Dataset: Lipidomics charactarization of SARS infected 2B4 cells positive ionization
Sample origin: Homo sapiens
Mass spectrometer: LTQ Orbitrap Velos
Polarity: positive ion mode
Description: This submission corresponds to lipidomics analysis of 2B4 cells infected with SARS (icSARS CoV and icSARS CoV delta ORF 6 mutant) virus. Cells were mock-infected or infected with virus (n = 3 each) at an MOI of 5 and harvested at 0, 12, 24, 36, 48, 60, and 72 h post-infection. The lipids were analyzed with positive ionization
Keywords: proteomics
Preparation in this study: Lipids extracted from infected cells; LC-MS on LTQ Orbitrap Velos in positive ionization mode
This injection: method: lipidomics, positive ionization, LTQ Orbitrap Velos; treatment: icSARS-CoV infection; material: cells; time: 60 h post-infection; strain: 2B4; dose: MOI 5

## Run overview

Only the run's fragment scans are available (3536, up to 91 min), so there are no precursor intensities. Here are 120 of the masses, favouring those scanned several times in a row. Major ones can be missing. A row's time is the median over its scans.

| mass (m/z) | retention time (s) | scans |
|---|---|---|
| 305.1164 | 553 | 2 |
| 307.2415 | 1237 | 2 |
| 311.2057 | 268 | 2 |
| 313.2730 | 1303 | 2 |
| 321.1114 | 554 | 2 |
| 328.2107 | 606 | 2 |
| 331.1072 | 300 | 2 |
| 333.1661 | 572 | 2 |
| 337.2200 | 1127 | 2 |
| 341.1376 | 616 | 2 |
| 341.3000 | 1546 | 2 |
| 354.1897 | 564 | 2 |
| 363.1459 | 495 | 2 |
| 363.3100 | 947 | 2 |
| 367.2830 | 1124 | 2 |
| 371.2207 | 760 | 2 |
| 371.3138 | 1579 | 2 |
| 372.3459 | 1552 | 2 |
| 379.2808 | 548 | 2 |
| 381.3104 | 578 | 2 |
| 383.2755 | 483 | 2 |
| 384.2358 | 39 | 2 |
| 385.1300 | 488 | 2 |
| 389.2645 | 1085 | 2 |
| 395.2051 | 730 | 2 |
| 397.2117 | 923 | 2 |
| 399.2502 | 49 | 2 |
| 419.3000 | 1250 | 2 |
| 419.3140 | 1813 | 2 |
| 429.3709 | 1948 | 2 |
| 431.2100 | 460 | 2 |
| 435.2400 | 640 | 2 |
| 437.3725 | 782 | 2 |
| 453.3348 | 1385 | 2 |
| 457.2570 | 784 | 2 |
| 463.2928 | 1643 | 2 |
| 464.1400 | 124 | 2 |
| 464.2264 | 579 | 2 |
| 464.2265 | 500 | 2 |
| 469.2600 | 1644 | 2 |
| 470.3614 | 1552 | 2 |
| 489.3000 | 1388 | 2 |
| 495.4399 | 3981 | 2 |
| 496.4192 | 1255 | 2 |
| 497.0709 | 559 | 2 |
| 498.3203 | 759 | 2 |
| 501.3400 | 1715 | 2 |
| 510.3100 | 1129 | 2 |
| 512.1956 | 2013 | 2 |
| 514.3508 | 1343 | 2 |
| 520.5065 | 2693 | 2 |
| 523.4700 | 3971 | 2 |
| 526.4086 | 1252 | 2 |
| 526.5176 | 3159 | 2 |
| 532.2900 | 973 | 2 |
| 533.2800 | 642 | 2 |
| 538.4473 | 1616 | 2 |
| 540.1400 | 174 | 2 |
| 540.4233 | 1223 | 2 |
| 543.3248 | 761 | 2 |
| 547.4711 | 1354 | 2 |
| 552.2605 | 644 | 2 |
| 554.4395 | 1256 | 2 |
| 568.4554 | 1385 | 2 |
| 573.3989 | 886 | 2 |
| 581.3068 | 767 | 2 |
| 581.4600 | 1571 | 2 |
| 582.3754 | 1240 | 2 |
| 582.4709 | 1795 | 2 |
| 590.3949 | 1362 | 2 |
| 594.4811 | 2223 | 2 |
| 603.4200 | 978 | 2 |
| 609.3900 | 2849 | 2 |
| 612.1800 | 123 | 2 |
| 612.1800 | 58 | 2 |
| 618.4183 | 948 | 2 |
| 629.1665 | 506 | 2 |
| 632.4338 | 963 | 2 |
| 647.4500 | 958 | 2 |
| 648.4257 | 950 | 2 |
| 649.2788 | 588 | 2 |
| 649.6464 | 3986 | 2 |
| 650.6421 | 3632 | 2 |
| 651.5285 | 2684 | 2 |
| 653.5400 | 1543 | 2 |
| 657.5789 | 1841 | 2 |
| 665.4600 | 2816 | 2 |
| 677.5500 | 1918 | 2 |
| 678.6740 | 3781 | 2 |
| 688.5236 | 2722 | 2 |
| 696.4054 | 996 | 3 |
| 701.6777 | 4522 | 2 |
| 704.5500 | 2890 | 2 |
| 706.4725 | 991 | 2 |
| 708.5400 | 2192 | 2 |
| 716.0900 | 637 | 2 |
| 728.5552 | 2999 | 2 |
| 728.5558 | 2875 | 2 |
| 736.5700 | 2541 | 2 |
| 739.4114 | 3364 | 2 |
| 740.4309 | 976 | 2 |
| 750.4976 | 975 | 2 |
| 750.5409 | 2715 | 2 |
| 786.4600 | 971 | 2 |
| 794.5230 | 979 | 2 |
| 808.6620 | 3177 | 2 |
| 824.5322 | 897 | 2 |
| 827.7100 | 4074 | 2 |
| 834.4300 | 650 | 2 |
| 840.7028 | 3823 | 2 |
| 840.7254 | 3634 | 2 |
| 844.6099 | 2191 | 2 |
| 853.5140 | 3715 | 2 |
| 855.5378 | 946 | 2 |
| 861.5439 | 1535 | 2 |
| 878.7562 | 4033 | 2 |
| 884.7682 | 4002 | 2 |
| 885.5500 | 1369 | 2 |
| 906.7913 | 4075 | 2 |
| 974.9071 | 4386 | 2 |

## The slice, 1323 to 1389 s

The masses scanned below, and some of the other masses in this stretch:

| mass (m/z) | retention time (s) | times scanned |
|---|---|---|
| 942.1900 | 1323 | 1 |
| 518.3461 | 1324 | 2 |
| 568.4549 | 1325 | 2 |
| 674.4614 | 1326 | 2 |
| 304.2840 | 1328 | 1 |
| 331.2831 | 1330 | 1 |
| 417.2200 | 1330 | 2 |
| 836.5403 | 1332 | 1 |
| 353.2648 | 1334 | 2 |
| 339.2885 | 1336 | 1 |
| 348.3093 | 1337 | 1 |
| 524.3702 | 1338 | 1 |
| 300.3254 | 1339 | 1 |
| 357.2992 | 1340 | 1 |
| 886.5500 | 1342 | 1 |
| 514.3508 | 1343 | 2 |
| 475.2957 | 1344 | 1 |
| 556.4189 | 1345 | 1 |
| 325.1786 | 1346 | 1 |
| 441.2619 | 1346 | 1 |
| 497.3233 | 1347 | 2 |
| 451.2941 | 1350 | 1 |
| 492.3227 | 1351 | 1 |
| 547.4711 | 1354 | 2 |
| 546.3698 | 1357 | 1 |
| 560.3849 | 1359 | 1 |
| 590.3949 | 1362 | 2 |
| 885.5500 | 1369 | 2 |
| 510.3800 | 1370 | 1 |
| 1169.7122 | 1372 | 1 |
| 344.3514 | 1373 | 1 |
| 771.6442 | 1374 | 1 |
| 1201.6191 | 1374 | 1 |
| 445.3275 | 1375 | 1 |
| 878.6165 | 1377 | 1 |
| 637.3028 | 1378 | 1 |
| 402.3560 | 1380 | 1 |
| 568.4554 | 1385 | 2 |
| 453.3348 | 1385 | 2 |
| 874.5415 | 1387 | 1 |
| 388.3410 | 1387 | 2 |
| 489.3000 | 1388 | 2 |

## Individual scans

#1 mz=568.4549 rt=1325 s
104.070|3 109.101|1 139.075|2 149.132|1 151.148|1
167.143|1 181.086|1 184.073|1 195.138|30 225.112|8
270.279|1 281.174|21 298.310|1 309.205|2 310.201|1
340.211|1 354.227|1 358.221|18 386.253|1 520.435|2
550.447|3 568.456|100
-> Best ion formula, uncertain: C33H62NO6+. Confidence 0.54.
Assigned peaks:
  104.070 C4H10NO2+
  109.101 C8H13+
  139.075 C8H11O2+
  151.148 C11H19+
  181.086 C10H13O3+
  195.138 C12H19O2+
  225.112 C12H17O4+
  281.174 C16H25O4+
  309.205 C18H29O4+
  358.221 C18H32NO6+
  386.253 C20H36NO6+
  520.435 C32H58NO4+ (CH4O2 lost)
  550.447 C33H60NO5+ (H2O lost)
  568.456 C33H62NO6+ (precursor)

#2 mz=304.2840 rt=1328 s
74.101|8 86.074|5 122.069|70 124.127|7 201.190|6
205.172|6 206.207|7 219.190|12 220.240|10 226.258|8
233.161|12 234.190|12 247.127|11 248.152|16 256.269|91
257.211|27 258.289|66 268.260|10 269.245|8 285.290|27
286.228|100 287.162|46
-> Best ion formula, uncertain: C17H38NO3+. A better scan would help confirm this. Some main peaks are unassigned, so the spectrum may be mixed.

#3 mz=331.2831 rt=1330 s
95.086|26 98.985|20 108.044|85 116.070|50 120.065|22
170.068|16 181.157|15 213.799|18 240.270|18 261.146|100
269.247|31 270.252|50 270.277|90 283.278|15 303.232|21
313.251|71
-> Best ion formula, uncertain: C19H39O4+. A better scan would help confirm this.

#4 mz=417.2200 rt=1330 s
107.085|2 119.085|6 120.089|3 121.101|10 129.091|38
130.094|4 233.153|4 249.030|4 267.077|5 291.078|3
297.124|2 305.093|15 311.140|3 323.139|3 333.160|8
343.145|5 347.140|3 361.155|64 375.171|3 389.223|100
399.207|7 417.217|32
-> Fragments with one fitting formula: 121.101 C9H13+, 119.085 C9H11+.

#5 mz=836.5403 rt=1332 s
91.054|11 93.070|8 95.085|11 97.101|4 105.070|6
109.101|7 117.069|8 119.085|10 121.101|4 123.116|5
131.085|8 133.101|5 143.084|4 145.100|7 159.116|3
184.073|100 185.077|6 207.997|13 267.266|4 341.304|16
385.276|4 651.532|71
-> Lipid: PS 40:6 (C46H78NO10P, [M+H]+).
Assigned peaks:
  91.054 C7H7+
  93.070 C7H9+
  95.085 C7H11+
  97.101 C7H13+
  105.070 C8H9+
  109.101 C8H13+
  117.069 C9H9+
  119.085 C9H11+
  121.101 C9H13+
  123.116 C9H15+
  131.085 C10H11+
  133.101 C10H13+
  145.100 C11H13+
  341.304 C21H41O3+

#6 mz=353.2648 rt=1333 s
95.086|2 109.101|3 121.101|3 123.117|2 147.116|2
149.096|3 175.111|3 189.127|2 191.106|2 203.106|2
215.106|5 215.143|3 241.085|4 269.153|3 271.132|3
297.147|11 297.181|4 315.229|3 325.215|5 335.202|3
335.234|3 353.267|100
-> Ion formula C19H38NaO4+; adduct and structure open. This ion alone may not settle the call.

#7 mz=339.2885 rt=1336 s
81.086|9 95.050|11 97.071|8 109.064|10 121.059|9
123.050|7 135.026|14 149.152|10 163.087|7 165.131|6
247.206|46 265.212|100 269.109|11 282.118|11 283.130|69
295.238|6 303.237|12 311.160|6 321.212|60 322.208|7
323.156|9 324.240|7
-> Best ion formula, uncertain: C21H39O3+. A better scan would help confirm this. Some main peaks are unassigned, so the spectrum may be mixed.

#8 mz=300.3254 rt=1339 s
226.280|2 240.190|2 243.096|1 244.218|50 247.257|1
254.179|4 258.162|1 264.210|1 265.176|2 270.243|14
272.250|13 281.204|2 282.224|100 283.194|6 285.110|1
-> Best ion formula, uncertain: C19H42NO+. A better scan would help confirm this. Some main peaks are unassigned, so the spectrum may be mixed.

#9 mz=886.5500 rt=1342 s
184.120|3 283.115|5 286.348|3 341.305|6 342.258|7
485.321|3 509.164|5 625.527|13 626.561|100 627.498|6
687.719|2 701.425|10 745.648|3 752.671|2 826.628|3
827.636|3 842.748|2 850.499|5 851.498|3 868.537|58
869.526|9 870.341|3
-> Best ion formula, uncertain: C50H81NO10P+. A better scan would help confirm this.

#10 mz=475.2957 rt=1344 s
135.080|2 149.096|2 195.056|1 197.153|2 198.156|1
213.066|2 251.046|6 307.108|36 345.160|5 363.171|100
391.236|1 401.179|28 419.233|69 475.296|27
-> Ion C28H44O4P+, likely [M+H]+ of C28H43O4P; structure open. Confidence 0.96.
Assigned peaks:
  251.046 C12H12O4P+
  307.108 C16H20O4P+
  345.160 C20H26O3P+
  363.171 C20H28O4P+
  419.233 C24H36O4P+ (C4H8 lost)
  475.296 C28H44O4P+ (precursor)
Candidates for C28H43O4P [M+H]+, with the chance of each:
  bis(2,4-ditert-butylphenyl) hydrogen phosphate, CC(C)(C)c1ccc(OP(=O)(O)Oc2ccc(C(C)(C)C)cc2C(C)(C)C)c(C(C)(C)C)c1, p=0.35
  something else, p=0.65

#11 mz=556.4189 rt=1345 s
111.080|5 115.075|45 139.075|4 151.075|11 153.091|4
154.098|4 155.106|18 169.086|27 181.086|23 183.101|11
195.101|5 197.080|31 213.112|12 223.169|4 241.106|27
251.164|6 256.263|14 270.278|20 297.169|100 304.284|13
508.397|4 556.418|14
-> Best ion formula, uncertain: C31H58NO7+. Confidence 0.64.
Assigned peaks:
  111.080 C7H11O+
  115.075 C6H11O2+
  139.075 C8H11O2+
  151.075 C9H11O2+
  153.091 C9H13O2+
  155.106 C9H15O2+
  169.086 C9H13O3+
  181.086 C10H13O3+
  183.101 C10H15O3+
  195.101 C11H15O3+
  197.080 C10H13O4+
  213.112 C11H17O4+
  223.169 C14H23O2+
  241.106 C12H17O5+
  251.164 C15H23O3+
  256.263 C16H34NO+
  270.278 C17H36NO+
  297.169 C16H25O5+
  304.284 C17H38NO3+
  556.418 C31H58NO7+ (precursor)

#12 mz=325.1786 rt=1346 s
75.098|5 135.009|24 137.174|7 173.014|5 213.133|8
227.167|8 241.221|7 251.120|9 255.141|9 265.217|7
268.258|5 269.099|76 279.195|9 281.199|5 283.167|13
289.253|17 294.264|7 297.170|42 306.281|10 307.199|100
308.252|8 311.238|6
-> Best ion formula, uncertain: C21H25O3+. A better scan would help confirm this. Some main peaks are unassigned, so the spectrum may be mixed.

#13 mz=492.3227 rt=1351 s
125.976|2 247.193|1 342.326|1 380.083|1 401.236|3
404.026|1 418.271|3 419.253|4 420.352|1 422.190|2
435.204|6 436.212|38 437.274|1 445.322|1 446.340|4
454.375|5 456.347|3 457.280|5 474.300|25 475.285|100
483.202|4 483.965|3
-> Best ion formula, uncertain: C28H47NO4P+. This ion alone may not settle the call.

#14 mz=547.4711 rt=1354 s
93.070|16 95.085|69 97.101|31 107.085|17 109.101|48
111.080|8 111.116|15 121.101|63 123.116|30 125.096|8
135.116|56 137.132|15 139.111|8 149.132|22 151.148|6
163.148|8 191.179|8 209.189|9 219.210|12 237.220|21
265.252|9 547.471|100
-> Ion C35H63O4+, likely [M+H-H2O]+ of C35H64O5; structure open. Confidence 0.92.
Assigned peaks:
  93.070 C7H9+
  95.085 C7H11+
  97.101 C7H13+
  107.085 C8H11+
  109.101 C8H13+
  111.080 C7H11O+
  111.116 C8H15+
  121.101 C9H13+
  123.116 C9H15+
  125.096 C8H13O+
  135.116 C10H15+
  137.132 C10H17+
  139.111 C9H15O+
  149.132 C11H17+
  151.148 C11H19+
  163.148 C12H19+
  191.179 C14H23+
  209.189 C14H25O+
  219.210 C16H27+
  237.220 C16H29O+
  265.252 C18H33O+
  547.471 C35H63O4+ (precursor)

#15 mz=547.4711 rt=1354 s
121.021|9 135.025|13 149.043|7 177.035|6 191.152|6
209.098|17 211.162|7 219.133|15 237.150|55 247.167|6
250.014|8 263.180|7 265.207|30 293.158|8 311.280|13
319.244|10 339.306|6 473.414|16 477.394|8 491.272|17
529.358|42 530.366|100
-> Ion formula C35H63O4+; adduct and structure open. A better scan would help confirm this. Some main peaks are unassigned, so the spectrum may be mixed.

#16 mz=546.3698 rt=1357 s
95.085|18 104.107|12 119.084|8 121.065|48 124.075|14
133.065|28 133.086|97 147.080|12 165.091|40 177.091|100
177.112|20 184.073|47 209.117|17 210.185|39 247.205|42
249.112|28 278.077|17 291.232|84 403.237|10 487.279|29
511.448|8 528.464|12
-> Fragments with one fitting formula: 124.075 C7H10NO+, 121.065 C8H9O+, 119.084 C9H11+, 104.107 C5H14NO+, 95.085 C7H11+.

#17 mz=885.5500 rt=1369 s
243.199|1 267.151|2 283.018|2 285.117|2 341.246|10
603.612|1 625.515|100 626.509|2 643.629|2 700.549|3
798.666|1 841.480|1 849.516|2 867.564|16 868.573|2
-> Tentatively the lipid PI 38:5 (C47H81O13P, [M+H]+). A better scan would help confirm this. Confidence 0.52.

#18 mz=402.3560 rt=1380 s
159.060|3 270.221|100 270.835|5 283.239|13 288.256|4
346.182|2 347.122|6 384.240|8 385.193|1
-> Best ion formula, uncertain: C23H48NO4+. A better scan would help confirm this.

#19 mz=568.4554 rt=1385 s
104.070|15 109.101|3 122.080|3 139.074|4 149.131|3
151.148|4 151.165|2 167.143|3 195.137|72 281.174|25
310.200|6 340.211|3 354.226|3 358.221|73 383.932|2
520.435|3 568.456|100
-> Best ion formula, uncertain: C33H62NO6+. Confidence 0.54.
Assigned peaks:
  104.070 C4H10NO2+
  139.074 C8H11O2+
  151.148 C11H19+
  195.137 C12H19O2+
  281.174 C16H25O4+
  310.200 C17H28NO4+
  340.211 C18H30NO5+
  358.221 C18H32NO6+
  520.435 C32H58NO4+ (CH4O2 lost)
  568.456 C33H62NO6+ (precursor)

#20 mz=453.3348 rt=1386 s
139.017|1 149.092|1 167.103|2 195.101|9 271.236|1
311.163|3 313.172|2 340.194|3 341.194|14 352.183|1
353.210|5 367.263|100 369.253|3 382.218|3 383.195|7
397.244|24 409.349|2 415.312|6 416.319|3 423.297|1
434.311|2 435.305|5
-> Best ion formula, uncertain: C30H45O3+. A better scan would help confirm this. Confidence 0.76.
Assigned peaks:
  195.101 C11H15O3+
  353.210 C23H29O3+
  367.263 C25H35O2+ (C5H10O lost)

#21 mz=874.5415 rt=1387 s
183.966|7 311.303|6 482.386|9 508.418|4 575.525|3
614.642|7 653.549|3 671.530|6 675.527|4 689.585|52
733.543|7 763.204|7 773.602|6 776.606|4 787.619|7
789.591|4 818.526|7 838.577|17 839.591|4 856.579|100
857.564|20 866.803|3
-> Best ion formula, uncertain: C45H81NO13P+. This ion alone may not settle the call. Some main peaks are unassigned, so the spectrum may be mixed.

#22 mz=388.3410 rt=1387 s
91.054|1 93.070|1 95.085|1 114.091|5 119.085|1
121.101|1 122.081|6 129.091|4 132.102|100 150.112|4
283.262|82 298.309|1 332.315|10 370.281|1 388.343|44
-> Ion formula C22H46NO4+; adduct and structure open. Confidence 1.00.
Assigned peaks:
  114.091 C6H12NO+
  122.081 C4H12NO3+
  129.091 C7H13O2+
  132.102 C6H14NO2+
  283.262 C18H35O2+
  332.315 C19H42NO3+ (C3H4O lost)
  388.343 C22H46NO4+ (precursor)

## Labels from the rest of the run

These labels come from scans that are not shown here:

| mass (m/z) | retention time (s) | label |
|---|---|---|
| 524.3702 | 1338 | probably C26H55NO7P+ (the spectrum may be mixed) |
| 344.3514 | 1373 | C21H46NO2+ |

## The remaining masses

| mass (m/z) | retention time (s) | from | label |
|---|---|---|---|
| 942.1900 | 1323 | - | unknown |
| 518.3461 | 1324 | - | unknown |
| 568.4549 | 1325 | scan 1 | tentatively C33H62NO6+ |
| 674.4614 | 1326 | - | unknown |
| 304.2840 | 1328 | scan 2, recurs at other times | tentatively C17H38NO3+ (the spectrum may be mixed) (perhaps background, or a peak's tail) |
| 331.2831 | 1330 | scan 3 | tentatively C19H39O4+ |
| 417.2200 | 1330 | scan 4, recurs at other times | unknown (perhaps background, or a peak's tail) |
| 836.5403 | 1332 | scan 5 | PS 40:6, C46H78NO10P [M+H]+ |
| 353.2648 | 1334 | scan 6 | probably C19H38NaO4+ |
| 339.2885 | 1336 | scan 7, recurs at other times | tentatively C21H39O3+ (the spectrum may be mixed) (perhaps background, or a peak's tail) |
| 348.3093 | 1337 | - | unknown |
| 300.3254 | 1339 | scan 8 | tentatively C19H42NO+ (the spectrum may be mixed) |
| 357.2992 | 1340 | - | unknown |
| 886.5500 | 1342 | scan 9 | tentatively C50H81NO10P+ |
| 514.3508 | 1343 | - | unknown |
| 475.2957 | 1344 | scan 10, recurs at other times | probably C28H43O4P [M+H]+ (perhaps background, or a peak's tail) |
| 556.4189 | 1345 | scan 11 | tentatively C31H58NO7+ |
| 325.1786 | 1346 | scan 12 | tentatively C21H25O3+ (the spectrum may be mixed) |
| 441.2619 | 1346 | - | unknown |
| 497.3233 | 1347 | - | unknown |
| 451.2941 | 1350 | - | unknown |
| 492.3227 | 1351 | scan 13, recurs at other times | tentatively C28H47NO4P+ (perhaps background, or a peak's tail) |
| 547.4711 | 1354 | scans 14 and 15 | probably C35H64O5 [M+H-H2O]+ |
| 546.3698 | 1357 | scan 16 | unknown |
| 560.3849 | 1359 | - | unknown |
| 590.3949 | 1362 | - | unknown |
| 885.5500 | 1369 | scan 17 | tentatively PI 38:5, C47H81O13P [M+H]+ |
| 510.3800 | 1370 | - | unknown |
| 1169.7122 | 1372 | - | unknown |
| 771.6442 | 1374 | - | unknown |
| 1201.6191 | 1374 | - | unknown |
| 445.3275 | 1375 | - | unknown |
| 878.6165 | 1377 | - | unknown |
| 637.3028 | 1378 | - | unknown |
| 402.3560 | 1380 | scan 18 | tentatively C23H48NO4+ |
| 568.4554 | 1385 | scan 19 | tentatively C33H62NO6+ |
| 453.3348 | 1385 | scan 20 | tentatively C30H45O3+ |
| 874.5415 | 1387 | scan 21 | tentatively C45H81NO13P+ (the spectrum may be mixed) |
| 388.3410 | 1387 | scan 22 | C22H46NO4+ |
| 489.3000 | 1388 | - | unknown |